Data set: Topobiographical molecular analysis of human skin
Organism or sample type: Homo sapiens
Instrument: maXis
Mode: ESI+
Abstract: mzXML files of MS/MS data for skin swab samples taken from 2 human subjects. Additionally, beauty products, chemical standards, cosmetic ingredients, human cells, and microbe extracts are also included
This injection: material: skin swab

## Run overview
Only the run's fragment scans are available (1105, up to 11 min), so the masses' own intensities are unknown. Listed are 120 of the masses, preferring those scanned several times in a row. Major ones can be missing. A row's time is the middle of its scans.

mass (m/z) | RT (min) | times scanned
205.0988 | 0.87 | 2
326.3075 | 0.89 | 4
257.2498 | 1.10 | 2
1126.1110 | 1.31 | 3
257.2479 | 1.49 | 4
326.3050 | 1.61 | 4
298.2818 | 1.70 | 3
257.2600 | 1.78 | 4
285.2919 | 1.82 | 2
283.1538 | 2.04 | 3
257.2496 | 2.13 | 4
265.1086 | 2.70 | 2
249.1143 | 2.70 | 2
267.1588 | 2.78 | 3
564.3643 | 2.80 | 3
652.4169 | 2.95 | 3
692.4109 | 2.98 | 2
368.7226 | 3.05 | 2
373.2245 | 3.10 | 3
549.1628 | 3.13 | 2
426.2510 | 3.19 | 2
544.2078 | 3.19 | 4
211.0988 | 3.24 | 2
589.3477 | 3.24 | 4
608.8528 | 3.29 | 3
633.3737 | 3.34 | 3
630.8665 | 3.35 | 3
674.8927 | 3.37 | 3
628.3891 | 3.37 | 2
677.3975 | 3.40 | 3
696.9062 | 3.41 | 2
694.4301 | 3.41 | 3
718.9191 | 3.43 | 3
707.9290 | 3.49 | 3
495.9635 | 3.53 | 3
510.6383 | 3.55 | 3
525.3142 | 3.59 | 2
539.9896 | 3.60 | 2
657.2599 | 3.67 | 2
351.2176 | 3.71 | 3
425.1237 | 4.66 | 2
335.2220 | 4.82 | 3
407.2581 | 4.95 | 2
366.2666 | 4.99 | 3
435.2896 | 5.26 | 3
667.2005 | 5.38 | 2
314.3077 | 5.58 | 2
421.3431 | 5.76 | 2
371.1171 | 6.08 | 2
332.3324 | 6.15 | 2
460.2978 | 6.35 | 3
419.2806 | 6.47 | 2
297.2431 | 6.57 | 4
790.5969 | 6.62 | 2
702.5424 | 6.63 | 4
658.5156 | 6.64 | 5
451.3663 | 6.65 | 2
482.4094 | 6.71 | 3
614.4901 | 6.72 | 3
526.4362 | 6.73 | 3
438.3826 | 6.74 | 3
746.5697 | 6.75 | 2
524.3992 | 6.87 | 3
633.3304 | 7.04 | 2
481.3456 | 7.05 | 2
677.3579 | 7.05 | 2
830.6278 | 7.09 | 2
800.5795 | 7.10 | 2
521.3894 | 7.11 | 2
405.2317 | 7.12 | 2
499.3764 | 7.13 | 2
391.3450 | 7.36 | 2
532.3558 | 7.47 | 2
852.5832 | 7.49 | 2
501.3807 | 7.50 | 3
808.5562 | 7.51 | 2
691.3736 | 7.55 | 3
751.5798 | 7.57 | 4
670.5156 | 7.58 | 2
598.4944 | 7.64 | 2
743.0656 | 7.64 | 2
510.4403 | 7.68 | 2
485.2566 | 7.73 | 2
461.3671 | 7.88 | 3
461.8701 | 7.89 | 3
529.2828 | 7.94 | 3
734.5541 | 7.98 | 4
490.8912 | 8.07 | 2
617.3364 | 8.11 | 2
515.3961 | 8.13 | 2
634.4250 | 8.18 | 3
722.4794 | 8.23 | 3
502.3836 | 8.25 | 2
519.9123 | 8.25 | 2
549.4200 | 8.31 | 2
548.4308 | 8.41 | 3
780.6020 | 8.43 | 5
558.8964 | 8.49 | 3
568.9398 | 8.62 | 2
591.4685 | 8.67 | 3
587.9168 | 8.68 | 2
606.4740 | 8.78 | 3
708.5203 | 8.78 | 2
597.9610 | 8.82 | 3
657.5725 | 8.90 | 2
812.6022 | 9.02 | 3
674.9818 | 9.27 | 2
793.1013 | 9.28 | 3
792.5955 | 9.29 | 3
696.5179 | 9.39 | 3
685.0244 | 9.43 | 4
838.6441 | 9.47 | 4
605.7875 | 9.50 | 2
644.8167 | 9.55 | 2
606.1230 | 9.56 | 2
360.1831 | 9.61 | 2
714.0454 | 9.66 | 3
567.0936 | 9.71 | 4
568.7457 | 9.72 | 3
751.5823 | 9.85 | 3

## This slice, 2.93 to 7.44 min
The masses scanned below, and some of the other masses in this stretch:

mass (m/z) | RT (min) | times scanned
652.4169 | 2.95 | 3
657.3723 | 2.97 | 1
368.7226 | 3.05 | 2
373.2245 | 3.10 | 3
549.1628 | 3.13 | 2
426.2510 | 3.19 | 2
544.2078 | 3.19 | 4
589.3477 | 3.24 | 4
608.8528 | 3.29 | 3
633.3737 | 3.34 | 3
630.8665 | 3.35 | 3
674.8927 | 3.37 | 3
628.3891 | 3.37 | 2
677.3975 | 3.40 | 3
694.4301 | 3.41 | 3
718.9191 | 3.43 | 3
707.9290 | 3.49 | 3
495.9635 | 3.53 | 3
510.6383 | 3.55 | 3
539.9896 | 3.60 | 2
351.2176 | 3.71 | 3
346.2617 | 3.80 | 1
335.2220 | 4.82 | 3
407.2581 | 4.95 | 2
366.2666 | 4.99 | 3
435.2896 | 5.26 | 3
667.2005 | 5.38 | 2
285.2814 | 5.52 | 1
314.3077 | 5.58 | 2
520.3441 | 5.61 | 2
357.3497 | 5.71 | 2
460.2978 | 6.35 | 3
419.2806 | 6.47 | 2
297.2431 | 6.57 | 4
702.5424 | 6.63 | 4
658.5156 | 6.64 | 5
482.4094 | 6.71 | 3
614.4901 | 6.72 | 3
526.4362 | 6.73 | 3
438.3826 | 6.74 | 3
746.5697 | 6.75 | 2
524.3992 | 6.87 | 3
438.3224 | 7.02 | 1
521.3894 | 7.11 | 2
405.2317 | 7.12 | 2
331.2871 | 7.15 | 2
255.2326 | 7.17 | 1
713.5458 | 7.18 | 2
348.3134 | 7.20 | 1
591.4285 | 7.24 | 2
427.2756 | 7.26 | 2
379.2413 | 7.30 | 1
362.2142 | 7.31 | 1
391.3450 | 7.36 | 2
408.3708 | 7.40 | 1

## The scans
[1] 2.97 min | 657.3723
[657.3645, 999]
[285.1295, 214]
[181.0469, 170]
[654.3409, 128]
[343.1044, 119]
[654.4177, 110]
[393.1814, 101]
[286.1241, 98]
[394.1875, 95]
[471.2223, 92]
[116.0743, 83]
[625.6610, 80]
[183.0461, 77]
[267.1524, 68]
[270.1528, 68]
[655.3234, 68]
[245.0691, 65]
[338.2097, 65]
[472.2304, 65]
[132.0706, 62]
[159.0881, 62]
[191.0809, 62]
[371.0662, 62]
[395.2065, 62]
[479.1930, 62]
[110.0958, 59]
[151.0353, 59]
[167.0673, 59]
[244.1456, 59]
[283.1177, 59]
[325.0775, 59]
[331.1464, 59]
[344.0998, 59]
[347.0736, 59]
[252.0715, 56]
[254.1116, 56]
Tentative composition C28H58NaO15+. Another ion of the same compound would help confirm this.

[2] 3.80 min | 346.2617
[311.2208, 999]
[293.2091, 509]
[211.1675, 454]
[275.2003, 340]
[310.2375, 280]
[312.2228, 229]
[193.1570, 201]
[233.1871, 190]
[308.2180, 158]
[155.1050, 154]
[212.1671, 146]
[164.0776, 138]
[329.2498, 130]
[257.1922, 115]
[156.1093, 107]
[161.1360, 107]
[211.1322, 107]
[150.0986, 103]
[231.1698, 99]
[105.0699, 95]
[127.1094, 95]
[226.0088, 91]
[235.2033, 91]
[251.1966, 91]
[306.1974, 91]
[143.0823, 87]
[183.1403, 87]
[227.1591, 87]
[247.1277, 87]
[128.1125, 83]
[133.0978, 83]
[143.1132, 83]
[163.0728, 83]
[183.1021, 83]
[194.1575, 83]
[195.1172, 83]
Tentative composition C18H36NO5+. This scan alone may not settle the call.
Peak assignments:
  105.0699: C8H9+
  127.1094: C8H15O+
  155.1050: C9H15O2+ loss of C9H21NO3
  163.0728: C10H11O2+
  183.1021: C10H15O3+
  211.1675: C13H23O2+ loss of C5H13NO3
  233.1871: C16H25O+
  235.2033: C16H27O+
  251.1966: C16H27O2+
  275.2003: C18H27O2+
  293.2091: C18H29O3+ loss of 2 H2O + NH3
  310.2375: C18H32NO3+ loss of 2 H2O
  311.2208: C18H31O4+ loss of H2O + NH3

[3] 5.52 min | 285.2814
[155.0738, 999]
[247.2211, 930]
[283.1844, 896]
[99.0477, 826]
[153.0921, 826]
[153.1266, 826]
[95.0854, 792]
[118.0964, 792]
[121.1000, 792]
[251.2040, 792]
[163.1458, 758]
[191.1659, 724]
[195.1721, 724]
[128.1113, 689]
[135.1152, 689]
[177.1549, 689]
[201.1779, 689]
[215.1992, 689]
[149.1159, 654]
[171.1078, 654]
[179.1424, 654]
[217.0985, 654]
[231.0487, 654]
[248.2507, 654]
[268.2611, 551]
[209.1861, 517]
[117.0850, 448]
Tentative composition C18H37O2+. This scan alone may not settle the call.

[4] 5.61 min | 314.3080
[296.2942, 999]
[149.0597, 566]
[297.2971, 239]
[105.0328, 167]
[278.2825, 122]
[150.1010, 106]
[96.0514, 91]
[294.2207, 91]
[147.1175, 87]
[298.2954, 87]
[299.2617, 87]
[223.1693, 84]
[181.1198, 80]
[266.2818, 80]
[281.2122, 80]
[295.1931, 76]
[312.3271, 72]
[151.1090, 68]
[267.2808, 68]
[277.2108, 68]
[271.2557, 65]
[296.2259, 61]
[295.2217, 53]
Tentative composition C19H40NO2+. This scan alone may not settle the call.
Peak assignments:
  147.1175: C11H15+
  151.1090: C10H15O+
  266.2818: C18H36N+ loss of CH4O2
  278.2825: C19H36N+ loss of 2 H2O
  296.2942: C19H38NO+ loss of H2O

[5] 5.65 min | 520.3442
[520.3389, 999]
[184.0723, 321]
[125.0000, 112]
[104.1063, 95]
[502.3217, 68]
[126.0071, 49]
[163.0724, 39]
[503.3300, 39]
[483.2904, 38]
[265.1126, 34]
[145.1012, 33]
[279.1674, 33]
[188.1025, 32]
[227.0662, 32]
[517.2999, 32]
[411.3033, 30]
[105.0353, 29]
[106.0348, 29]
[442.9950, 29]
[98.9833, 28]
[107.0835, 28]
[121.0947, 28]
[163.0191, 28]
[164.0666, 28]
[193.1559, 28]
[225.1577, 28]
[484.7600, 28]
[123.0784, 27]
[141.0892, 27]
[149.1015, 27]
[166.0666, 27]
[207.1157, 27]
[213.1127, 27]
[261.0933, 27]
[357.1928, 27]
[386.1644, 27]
A weak lead: LPC 18:2, C26H50NO7P, [M+H]+.
Peak assignments:
  98.9833: H4O4P+
  104.1063: C5H14NO+
  107.0835: C8H11+
  123.0784: C8H11O+
  125.0000: C2H6O4P+
  141.0892: C8H13O2+
  145.1012: C11H13+
  184.0723: C5H15NO4P+
  193.1559: C13H21O+
  213.1127: C11H17O4+
  225.1577: C10H26O3P+
  227.0662: C7H16O6P+
  279.1674: C13H28O4P+
  502.3217: C26H49NO6P+ loss of H2O
  520.3389: C26H51NO7P+ (precursor)

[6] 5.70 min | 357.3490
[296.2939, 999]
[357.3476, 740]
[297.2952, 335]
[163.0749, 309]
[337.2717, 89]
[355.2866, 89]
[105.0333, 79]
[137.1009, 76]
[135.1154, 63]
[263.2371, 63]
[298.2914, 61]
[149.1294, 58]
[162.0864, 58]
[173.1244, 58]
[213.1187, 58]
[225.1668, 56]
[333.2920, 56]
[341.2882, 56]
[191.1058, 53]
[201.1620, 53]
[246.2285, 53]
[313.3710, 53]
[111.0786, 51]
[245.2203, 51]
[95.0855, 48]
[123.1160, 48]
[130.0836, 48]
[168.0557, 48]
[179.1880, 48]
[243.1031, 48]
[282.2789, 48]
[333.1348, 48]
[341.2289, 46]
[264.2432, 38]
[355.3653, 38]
Tentatively 3-(hexadecanoylamino)-N,N-dimethylpropan-1-amine oxide, CCCCCCCCCCCCCCCC(=O)NCCC[N+](C)(C)[O-] or a related isomer (C21H44N2O2, [M+H]+). This scan alone may not settle the call.
Peak assignments:
  95.0855: C7H11+
  111.0786: C7H11O+
  123.1160: C9H15+
  135.1154: C10H15+
  149.1294: C6H17N2O2+
  245.2203: C13H29N2O2+ loss of C8H16
  282.2789: C18H36NO+ loss of C3H9NO
  296.2939: C19H38NO+ loss of C2H7NO
  357.3476: C21H45N2O2+ (precursor)

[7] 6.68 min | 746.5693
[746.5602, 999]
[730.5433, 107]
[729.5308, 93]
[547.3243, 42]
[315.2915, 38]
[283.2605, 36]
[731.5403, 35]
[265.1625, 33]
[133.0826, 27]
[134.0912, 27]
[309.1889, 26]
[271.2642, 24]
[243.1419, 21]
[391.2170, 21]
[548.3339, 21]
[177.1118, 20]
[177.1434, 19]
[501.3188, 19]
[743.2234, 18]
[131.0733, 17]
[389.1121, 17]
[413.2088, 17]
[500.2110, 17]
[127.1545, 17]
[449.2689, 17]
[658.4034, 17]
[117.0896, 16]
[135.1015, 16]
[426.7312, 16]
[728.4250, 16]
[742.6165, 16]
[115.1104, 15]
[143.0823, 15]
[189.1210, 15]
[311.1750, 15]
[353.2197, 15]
Tentative composition C37H80NO13+. This scan alone may not settle the call.
Peak assignments:
  115.1104: C7H15O+
  117.0896: C6H13O2+
  135.1015: C6H15O3+
  177.1118: C8H17O4+
  265.1625: C12H25O6+
  271.2642: C17H35O2+
  283.2605: C18H35O2+
  309.1889: C14H29O7+
  311.1750: C24H23+
  501.3188: C23H49O11+
  547.3243: C24H51O13+ loss of C13H29N
  729.5308: C37H77O13+ loss of NH3
  746.5602: C37H80NO13+ (precursor)

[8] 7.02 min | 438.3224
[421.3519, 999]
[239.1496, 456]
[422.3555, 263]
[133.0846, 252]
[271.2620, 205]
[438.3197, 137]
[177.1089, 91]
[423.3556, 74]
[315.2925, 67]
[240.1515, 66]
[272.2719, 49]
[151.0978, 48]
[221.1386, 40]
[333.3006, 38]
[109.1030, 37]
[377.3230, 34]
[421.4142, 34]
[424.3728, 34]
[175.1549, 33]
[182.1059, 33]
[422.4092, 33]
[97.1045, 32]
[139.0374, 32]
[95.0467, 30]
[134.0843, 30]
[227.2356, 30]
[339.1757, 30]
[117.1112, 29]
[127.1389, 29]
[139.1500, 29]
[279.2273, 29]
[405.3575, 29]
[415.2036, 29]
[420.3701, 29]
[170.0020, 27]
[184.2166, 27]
Tentative composition C23H45NNaO5+. Another ion of the same compound would help confirm this. Much of the strong signal is not assigned to this ion.

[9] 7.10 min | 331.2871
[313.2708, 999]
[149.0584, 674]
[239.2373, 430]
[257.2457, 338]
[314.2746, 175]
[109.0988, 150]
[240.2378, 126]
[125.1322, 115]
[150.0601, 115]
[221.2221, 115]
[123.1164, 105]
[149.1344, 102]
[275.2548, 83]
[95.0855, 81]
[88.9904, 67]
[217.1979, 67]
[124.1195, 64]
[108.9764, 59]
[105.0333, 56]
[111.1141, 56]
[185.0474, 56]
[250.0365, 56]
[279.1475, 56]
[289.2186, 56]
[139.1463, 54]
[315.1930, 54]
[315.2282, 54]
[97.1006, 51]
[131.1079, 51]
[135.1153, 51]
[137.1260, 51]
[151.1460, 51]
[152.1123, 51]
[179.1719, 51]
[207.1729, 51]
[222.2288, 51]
C19H39O4+; most likely C19H38O4 as [M+H]+. No structure assigned.
Peak assignments:
  95.0855: C7H11+
  97.1006: C7H13+
  109.0988: C8H13+
  123.1164: C9H15+
  125.1322: C9H17+
  135.1153: C10H15+
  139.1463: C10H19+ loss of C9H20O4
  151.1460: C11H19+
  239.2373: C16H31O+ loss of C3H8O3
  257.2457: C16H33O2+ loss of C3H6O2
  275.2548: C16H35O3+ loss of C3H4O
  313.2708: C19H37O3+ loss of H2O

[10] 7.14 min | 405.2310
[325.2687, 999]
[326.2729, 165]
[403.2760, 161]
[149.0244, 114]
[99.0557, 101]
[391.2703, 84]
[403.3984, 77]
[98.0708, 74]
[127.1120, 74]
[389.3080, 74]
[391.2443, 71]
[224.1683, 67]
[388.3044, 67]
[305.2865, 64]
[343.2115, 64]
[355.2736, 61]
C18H38NaO6S+; most likely C18H38O6S as [M+Na]+. No structure assigned. Class: Organic sulfuric acids and derivatives. This scan alone may not settle the call.
Candidates for C18H38O6S [M+Na]+, with the chance of each:
  0.35 2-(2-tetradecoxyethoxy)ethyl hydrogen sulfate, CCCCCCCCCCCCCCOCCOCCOS(=O)(=O)O
  0.65 something else
Peak assignments:
  127.1120: C8H15O+
  325.2687: C18H38NaO3+ loss of SO3

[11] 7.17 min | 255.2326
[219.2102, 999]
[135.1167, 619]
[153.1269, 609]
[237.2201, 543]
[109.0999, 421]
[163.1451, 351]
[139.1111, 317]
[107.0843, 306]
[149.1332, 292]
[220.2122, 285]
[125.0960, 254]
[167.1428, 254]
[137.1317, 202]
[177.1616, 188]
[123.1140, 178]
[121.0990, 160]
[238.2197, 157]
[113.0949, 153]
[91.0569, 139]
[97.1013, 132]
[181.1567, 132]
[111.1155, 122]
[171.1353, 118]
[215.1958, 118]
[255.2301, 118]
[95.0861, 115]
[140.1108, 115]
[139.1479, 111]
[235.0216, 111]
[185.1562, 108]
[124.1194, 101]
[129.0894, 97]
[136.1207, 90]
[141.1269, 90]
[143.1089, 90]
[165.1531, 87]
Composition C16H31O2+; not identified further.
Peak assignments:
  95.0861: C7H11+ loss of C9H20O2
  97.1013: C7H13+ loss of C9H18O2
  107.0843: C8H11+
  109.0999: C8H13+ loss of C8H18O2
  111.1155: C8H15+ loss of C8H16O2
  113.0949: C7H13O+ loss of C9H18O
  121.0990: C9H13+
  125.0960: C8H13O+ loss of C8H18O
  129.0894: C7H13O2+ loss of C9H18
  135.1167: C10H15+
  137.1317: C10H17+ loss of C6H14O2
  139.1111: C9H15O+ loss of C7H16O
  139.1479: C10H19+ loss of C6H12O2
  141.1269: C9H17O+ loss of C7H14O
  153.1269: C10H17O+ loss of C6H14O
  167.1428: C11H19O+ loss of C5H12O
  171.1353: C10H19O2+ loss of C6H12
  177.1616: C13H21+
  181.1567: C12H21O+ loss of C4H10O
  219.2102: C16H27+ loss of 2 H2O
  237.2201: C16H29O+ loss of H2O
  255.2301: C16H31O2+ (precursor)

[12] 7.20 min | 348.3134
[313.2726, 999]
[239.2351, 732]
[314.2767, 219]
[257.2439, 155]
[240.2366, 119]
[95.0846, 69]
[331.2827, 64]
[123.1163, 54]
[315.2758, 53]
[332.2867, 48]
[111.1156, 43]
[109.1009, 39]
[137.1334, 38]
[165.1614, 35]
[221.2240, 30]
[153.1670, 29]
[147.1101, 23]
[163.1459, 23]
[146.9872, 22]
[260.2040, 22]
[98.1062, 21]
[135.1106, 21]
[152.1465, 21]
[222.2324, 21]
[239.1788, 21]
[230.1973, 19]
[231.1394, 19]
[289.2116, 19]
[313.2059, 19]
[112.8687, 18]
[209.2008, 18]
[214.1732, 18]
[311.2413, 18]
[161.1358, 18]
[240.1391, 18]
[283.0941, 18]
Appears at about the same time as scan 9, and together they fit one molecule, C19H38O4, as [M+H]+ there and [M+NH4]+ here. A weak lead: MG 16:0, C19H38O4, [M+NH4]+.
Peak assignments:
  95.0846: C7H11+
  111.1156: C8H15+
  123.1163: C9H15+
  239.2351: C16H31O+
  257.2439: C16H33O2+ loss of C3H9NO2
  313.2726: C19H37O3+ loss of H2O + NH3
  331.2827: C19H39O4+ loss of NH3

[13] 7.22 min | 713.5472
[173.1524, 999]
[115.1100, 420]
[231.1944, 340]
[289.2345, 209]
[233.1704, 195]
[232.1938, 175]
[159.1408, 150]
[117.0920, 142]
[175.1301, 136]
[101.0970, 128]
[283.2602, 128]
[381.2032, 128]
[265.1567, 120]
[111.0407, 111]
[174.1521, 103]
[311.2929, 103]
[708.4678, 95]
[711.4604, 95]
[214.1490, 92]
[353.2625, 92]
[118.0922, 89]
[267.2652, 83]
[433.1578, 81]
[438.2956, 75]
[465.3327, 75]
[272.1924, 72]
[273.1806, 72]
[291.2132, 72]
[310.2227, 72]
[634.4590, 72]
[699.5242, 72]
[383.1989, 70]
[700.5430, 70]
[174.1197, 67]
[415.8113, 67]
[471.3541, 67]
C37H77O12+; most likely C37H76O12 as [M+H]+. No structure assigned. Class: Organooxygen compounds. This scan alone may not settle the call.
Candidates for C37H76O12 [M+H]+, with the chance of each:
  0.16 CCCCOCC(C)OCC(C)OCC(C)OCC(C)OCC(C)OCC(C)OCC(C)OCC(C)OCC(C)OCC(C)OCC(C)O
  0.11 CCCCOC(C)COC(C)COC(C)COC(C)COC(C)COC(C)COC(C)COC(C)COC(C)COC(C)COC(C)CO
  0.73 something else
Peak assignments:
  101.0970: C6H13O+
  115.1100: C7H15O+
  117.0920: C6H13O2+
  173.1524: C10H21O2+
  175.1301: C9H19O3+
  231.1944: C13H27O3+
  265.1567: C19H21O+
  267.2652: C18H35O+
  273.1806: C18H25O2+
  283.2602: C18H35O2+
  289.2345: C16H33O4+
  291.2132: C15H31O5+
  311.2929: C20H39O2+
  353.2625: C21H37O4+
  699.5242: C36H75O12+ loss of CH2

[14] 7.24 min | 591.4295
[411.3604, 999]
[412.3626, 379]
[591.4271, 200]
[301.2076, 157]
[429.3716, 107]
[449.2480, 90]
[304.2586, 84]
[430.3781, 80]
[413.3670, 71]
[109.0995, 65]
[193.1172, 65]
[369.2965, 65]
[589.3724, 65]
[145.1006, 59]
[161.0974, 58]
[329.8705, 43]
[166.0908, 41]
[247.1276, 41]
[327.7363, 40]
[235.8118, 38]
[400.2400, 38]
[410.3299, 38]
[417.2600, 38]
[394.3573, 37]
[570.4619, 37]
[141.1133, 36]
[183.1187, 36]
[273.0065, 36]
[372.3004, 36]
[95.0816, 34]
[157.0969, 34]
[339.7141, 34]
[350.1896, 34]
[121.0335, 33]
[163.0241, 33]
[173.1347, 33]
C35H59O7+; most likely C35H58O7 as [M+H]+. No structure assigned. This scan alone may not settle the call.
Candidates for C35H58O7 [M+H]+, with the chance of each:
  0.33 CCC(CCC(C)C1CCC2C3C(=O)C=C4CC(OC5OC(CO)C(O)C(O)C5O)CCC4(C)C3CCC12C)C(C)C
  0.67 something else
Peak assignments:
  109.0995: C8H13+
  145.1006: C11H13+
  369.2965: C22H41O4+
  411.3604: C29H47O+ loss of C6H12O6
  429.3716: C29H49O2+ loss of C6H10O5
  449.2480: C25H37O7+ loss of C10H22
  591.4271: C35H59O7+ (precursor)

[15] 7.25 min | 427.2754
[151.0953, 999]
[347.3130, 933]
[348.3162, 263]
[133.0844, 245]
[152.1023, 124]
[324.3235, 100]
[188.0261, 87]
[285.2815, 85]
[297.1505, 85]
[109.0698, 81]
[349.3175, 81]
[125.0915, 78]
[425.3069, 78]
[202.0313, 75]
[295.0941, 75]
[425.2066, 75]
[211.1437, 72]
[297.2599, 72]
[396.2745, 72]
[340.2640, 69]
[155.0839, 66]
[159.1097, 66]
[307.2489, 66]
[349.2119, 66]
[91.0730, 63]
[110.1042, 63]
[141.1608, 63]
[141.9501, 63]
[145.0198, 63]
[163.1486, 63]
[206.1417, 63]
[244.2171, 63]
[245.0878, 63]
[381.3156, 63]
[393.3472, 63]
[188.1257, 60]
Tentatively 2-[2-(2-tetradecoxyethoxy)ethoxy]ethyl hydrogen sulfate, CCCCCCCCCCCCCCOCCOCCOCCOS(=O)(=O)O or a related isomer (C20H42O7S, [M+H]+). Class: Organic sulfuric acids and derivatives. This scan alone may not settle the call.
Peak assignments:
  91.0730: C4H11O2+
  133.0844: C6H13O3+
  151.0953: C6H15O4+
  155.0839: C12H11+
  163.1486: C12H19+
  297.2599: C19H37S+
  307.2489: C16H35O5+ loss of C4H8O2S
  347.3130: C20H43O4+ loss of SO3

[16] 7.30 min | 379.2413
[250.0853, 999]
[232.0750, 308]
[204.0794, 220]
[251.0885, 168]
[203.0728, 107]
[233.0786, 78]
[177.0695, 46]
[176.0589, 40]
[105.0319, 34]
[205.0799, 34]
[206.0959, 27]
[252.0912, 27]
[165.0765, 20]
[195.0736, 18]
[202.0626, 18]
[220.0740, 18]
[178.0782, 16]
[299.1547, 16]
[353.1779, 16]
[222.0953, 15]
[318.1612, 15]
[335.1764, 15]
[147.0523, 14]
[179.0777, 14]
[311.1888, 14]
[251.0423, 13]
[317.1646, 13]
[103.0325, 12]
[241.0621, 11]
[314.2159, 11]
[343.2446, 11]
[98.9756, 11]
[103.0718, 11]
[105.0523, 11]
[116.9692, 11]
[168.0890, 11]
Likely Octocrylene, CCCCC(CC)COC(=O)C(C#N)=C(c1ccccc1)c1ccccc1 (C24H27NO2, [M+NH4]+). Class: Benzene and substituted derivatives.
Candidates for C24H27NO2 [M+NH4]+, with the chance of each:
  0.77 Octocrylene, CCCCC(CC)COC(=O)C(C#N)=C(c1ccccc1)c1ccccc1
  0.04 octan-2-yl 2-cyano-3,3-diphenylprop-2-enoate, CCCCCCC(C)OC(=O)C(C#N)=C(c1ccccc1)c1ccccc1
  0.19 something else
Peak assignments:
  177.0695: C14H9+
  204.0794: C15H10N+ (*C(C#N)=C(c1ccccc1)c1ccccc1)
  250.0853: C16H12NO2+ (*OC(=O)C(C#N)=C(c1ccccc1)c1ccccc1)

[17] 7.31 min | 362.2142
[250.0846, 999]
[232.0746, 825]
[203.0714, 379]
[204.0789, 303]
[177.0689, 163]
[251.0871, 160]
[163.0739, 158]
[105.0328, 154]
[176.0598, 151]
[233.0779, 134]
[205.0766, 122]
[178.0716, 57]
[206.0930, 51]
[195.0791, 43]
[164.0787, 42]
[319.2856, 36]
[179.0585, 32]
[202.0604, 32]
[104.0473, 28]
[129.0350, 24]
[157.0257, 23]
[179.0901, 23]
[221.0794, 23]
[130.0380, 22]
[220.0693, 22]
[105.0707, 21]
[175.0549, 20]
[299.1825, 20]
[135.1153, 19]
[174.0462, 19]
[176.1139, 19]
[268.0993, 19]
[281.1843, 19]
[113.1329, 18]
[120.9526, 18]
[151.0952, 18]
Comes out with scan 16, and the two masses fit one molecule, C24H27NO2, as [M+NH4]+ there and [M+H]+ here. So this ion is probably C24H28NO2+.
Candidates for C24H27NO2 [M+H]+, with the chance of each:
  0.33 Octocrylene, CCCCC(CC)COC(=O)C(C#N)=C(c1ccccc1)c1ccccc1
  0.04 octan-2-yl 2-cyano-3,3-diphenylprop-2-enoate, CCCCCCC(C)OC(=O)C(C#N)=C(c1ccccc1)c1ccccc1
  0.63 something else
Peak assignments:
  105.0328: C7H5O+
  163.0739: C10H11O2+ loss of C14H17N
  177.0689: C14H9+ loss of C10H19NO2
  195.0791: C14H11O+ loss of C10H17NO
  204.0789: C15H10N+ loss of C9H18O2
  206.0930: C15H12N+ loss of C9H16O2
  232.0746: C16H10NO+ loss of C8H18O
  250.0846: C16H12NO2+ loss of C8H16

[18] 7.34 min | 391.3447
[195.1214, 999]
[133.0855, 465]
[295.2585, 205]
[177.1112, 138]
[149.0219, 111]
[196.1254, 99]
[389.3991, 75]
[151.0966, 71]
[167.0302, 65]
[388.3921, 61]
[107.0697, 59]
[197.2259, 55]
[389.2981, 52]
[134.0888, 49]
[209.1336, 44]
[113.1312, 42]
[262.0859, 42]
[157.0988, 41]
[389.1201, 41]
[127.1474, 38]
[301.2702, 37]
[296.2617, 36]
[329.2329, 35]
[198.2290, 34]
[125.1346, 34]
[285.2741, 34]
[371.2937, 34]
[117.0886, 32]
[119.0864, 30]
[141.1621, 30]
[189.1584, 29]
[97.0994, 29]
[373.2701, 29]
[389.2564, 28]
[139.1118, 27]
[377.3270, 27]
C22H47O5+; most likely C22H46O5 as [M+H]+. No structure assigned. Class: Organooxygen compounds.
Candidates for C22H46O5 [M+H]+, with the chance of each:
  0.52 2-[2-[2-(2-tetradecoxyethoxy)ethoxy]ethoxy]ethanol, CCCCCCCCCCCCCCOCCOCCOCCOCCO
  0.48 something else
Peak assignments:
  107.0697: C4H11O3+
  113.1312: C8H17+
  151.0966: C6H15O4+
  195.1214: C8H19O5+ loss of C14H28
  197.2259: C14H29+ loss of C8H18O5
  295.2585: C19H35O2+

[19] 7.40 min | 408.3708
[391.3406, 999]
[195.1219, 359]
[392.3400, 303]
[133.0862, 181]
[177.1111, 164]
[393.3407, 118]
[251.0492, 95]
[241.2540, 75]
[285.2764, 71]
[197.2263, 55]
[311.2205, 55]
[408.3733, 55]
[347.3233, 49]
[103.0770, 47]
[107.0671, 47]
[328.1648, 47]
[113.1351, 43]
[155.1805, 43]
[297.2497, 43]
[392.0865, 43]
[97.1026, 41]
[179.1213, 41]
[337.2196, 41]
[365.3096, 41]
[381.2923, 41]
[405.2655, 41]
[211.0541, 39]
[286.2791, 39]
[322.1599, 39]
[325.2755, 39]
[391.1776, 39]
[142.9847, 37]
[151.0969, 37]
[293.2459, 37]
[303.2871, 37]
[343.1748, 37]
Comes out with scan 18, and the two masses fit one molecule, C22H46O5, as [M+H]+ there and [M+NH4]+ here. Tentatively 2-[2-[2-(2-tetradecoxyethoxy)ethoxy]ethoxy]ethanol, CCCCCCCCCCCCCCOCCOCCOCCOCCO or a related isomer (C22H46O5, [M+NH4]+). Class: Organooxygen compounds.
Peak assignments:
  155.1805: C11H23+
  195.1219: C8H19O5+
  197.2263: C14H29+
  391.3406: C22H47O5+ loss of NH3

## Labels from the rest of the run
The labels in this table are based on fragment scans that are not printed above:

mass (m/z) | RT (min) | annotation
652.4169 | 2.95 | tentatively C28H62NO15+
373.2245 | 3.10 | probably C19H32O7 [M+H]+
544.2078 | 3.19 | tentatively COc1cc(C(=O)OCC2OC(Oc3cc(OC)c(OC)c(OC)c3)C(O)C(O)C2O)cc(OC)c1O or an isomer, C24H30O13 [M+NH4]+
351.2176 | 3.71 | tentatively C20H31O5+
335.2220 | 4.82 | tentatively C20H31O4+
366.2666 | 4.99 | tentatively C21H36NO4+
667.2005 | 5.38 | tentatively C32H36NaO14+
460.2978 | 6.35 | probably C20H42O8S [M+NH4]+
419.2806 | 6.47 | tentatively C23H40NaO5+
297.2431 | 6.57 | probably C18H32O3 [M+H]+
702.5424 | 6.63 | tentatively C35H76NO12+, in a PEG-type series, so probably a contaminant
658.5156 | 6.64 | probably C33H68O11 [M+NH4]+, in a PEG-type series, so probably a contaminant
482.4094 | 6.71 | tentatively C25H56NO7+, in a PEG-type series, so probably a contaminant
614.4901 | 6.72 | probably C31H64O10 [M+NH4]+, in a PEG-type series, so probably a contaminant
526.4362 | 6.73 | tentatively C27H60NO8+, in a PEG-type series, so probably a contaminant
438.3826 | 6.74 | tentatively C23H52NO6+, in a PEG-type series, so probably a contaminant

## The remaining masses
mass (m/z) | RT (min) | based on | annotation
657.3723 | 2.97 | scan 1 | tentatively C28H58NaO15+
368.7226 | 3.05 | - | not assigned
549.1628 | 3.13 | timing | probably [M+Na]+ of the molecule that gives 544.2078 (C24H30O13)
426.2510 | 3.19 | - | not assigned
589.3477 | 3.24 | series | probably an ethoxylated polymer, one of a series 44.026 Da apart in neutral mass
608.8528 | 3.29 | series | probably an ethoxylated polymer, one of a series 44.026 Da apart in neutral mass
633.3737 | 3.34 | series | probably an ethoxylated polymer, one of a series 44.026 Da apart in neutral mass
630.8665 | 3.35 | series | probably an ethoxylated polymer, one of a series 44.026 Da apart in neutral mass
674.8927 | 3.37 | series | probably an ethoxylated polymer, one of a series 44.026 Da apart in neutral mass
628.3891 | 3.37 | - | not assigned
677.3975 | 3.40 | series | probably an ethoxylated polymer, one of a series 44.026 Da apart in neutral mass
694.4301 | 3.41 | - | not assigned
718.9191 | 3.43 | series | probably an ethoxylated polymer, one of a series 44.026 Da apart in neutral mass
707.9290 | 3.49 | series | probably an ethoxylated polymer, one of a series 44.026 Da apart in neutral mass
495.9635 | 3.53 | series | probably an ethoxylated polymer, one of a series 44.026 Da apart in neutral mass
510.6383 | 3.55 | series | probably an ethoxylated polymer, one of a series 44.026 Da apart in neutral mass
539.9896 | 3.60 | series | probably an ethoxylated polymer, one of a series 44.026 Da apart in neutral mass
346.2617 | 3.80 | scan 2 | tentatively C18H36NO5+
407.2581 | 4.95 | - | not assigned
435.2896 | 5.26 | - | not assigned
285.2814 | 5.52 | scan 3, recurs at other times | tentatively C18H37O2+ (perhaps background, or a peak's tail)
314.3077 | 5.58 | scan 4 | tentatively C19H40NO2+
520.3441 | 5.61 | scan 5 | tentatively LPC 18:2, C26H50NO7P [M+H]+
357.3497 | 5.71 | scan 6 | tentatively 3-(hexadecanoylamino)-N,N-dimethylpropan-1-amine oxide or an isomer, C21H44N2O2 [M+H]+, usually a lab contaminant
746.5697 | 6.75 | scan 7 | tentatively C37H80NO13+, in a PEG-type series, so probably a contaminant
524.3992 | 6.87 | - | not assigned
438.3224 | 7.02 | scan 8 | tentatively C23H45NNaO5+ (the spectrum may be mixed)
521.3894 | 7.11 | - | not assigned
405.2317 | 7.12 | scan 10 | probably C18H38O6S [M+Na]+
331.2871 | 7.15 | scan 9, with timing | probably [M+H]+ of the molecule that gives 348.3134 (tentatively MG 16:0)
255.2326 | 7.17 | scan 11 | C16H31O2+
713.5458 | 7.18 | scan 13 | probably C37H76O12 [M+H]+
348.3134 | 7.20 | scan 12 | tentatively MG 16:0, C19H38O4 [M+NH4]+
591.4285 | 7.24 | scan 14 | probably C35H58O7 [M+H]+
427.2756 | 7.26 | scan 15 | tentatively 2-[2-(2-tetradecoxyethoxy)ethoxy]ethyl hydrogen sulfate or an isomer, C20H42O7S [M+H]+, usually a lab contaminant
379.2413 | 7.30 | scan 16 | likely Octocrylene, C24H27NO2 [M+NH4]+, usually a lab contaminant
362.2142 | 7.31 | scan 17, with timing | probably [M+H]+ of the molecule that gives 379.2413 (likely Octocrylene), usually a lab contaminant
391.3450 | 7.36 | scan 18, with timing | probably [M+H]+ of the molecule that gives 408.3708 (C22H46O5), usually a lab contaminant
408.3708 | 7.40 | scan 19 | tentatively 2-[2-[2-(2-tetradecoxyethoxy)ethoxy]ethoxy]ethanol or an isomer, C22H46O5 [M+NH4]+, usually a lab contaminant

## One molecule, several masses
- At 3.19 min, 2 masses probably come from one molecule, tentatively COc1cc(C(=O)OCC2OC(Oc3cc(OC)c(OC)c(OC)c3)C(O)C(O)C2O)cc(OC)c1O or an isomer (C24H30O13): 544.2078 [M+NH4]+ and 549.1628 [M+Na]+.
- At 7.20 min, 2 masses probably come from one molecule, tentatively MG 16:0 (C19H38O4): 348.3134 [M+NH4]+ and 331.2871 [M+H]+.
- At 7.30 min, 2 masses probably come from one molecule, likely Octocrylene (C24H27NO2), usually a lab contaminant: 379.2413 [M+NH4]+ and 362.2142 [M+H]+.
- At 7.40 min, 2 masses probably come from one molecule, tentatively 2-[2-[2-(2-tetradecoxyethoxy)ethoxy]ethoxy]ethanol or an isomer (C22H46O5), usually a lab contaminant: 408.3708 [M+NH4]+ and 391.3450 [M+H]+.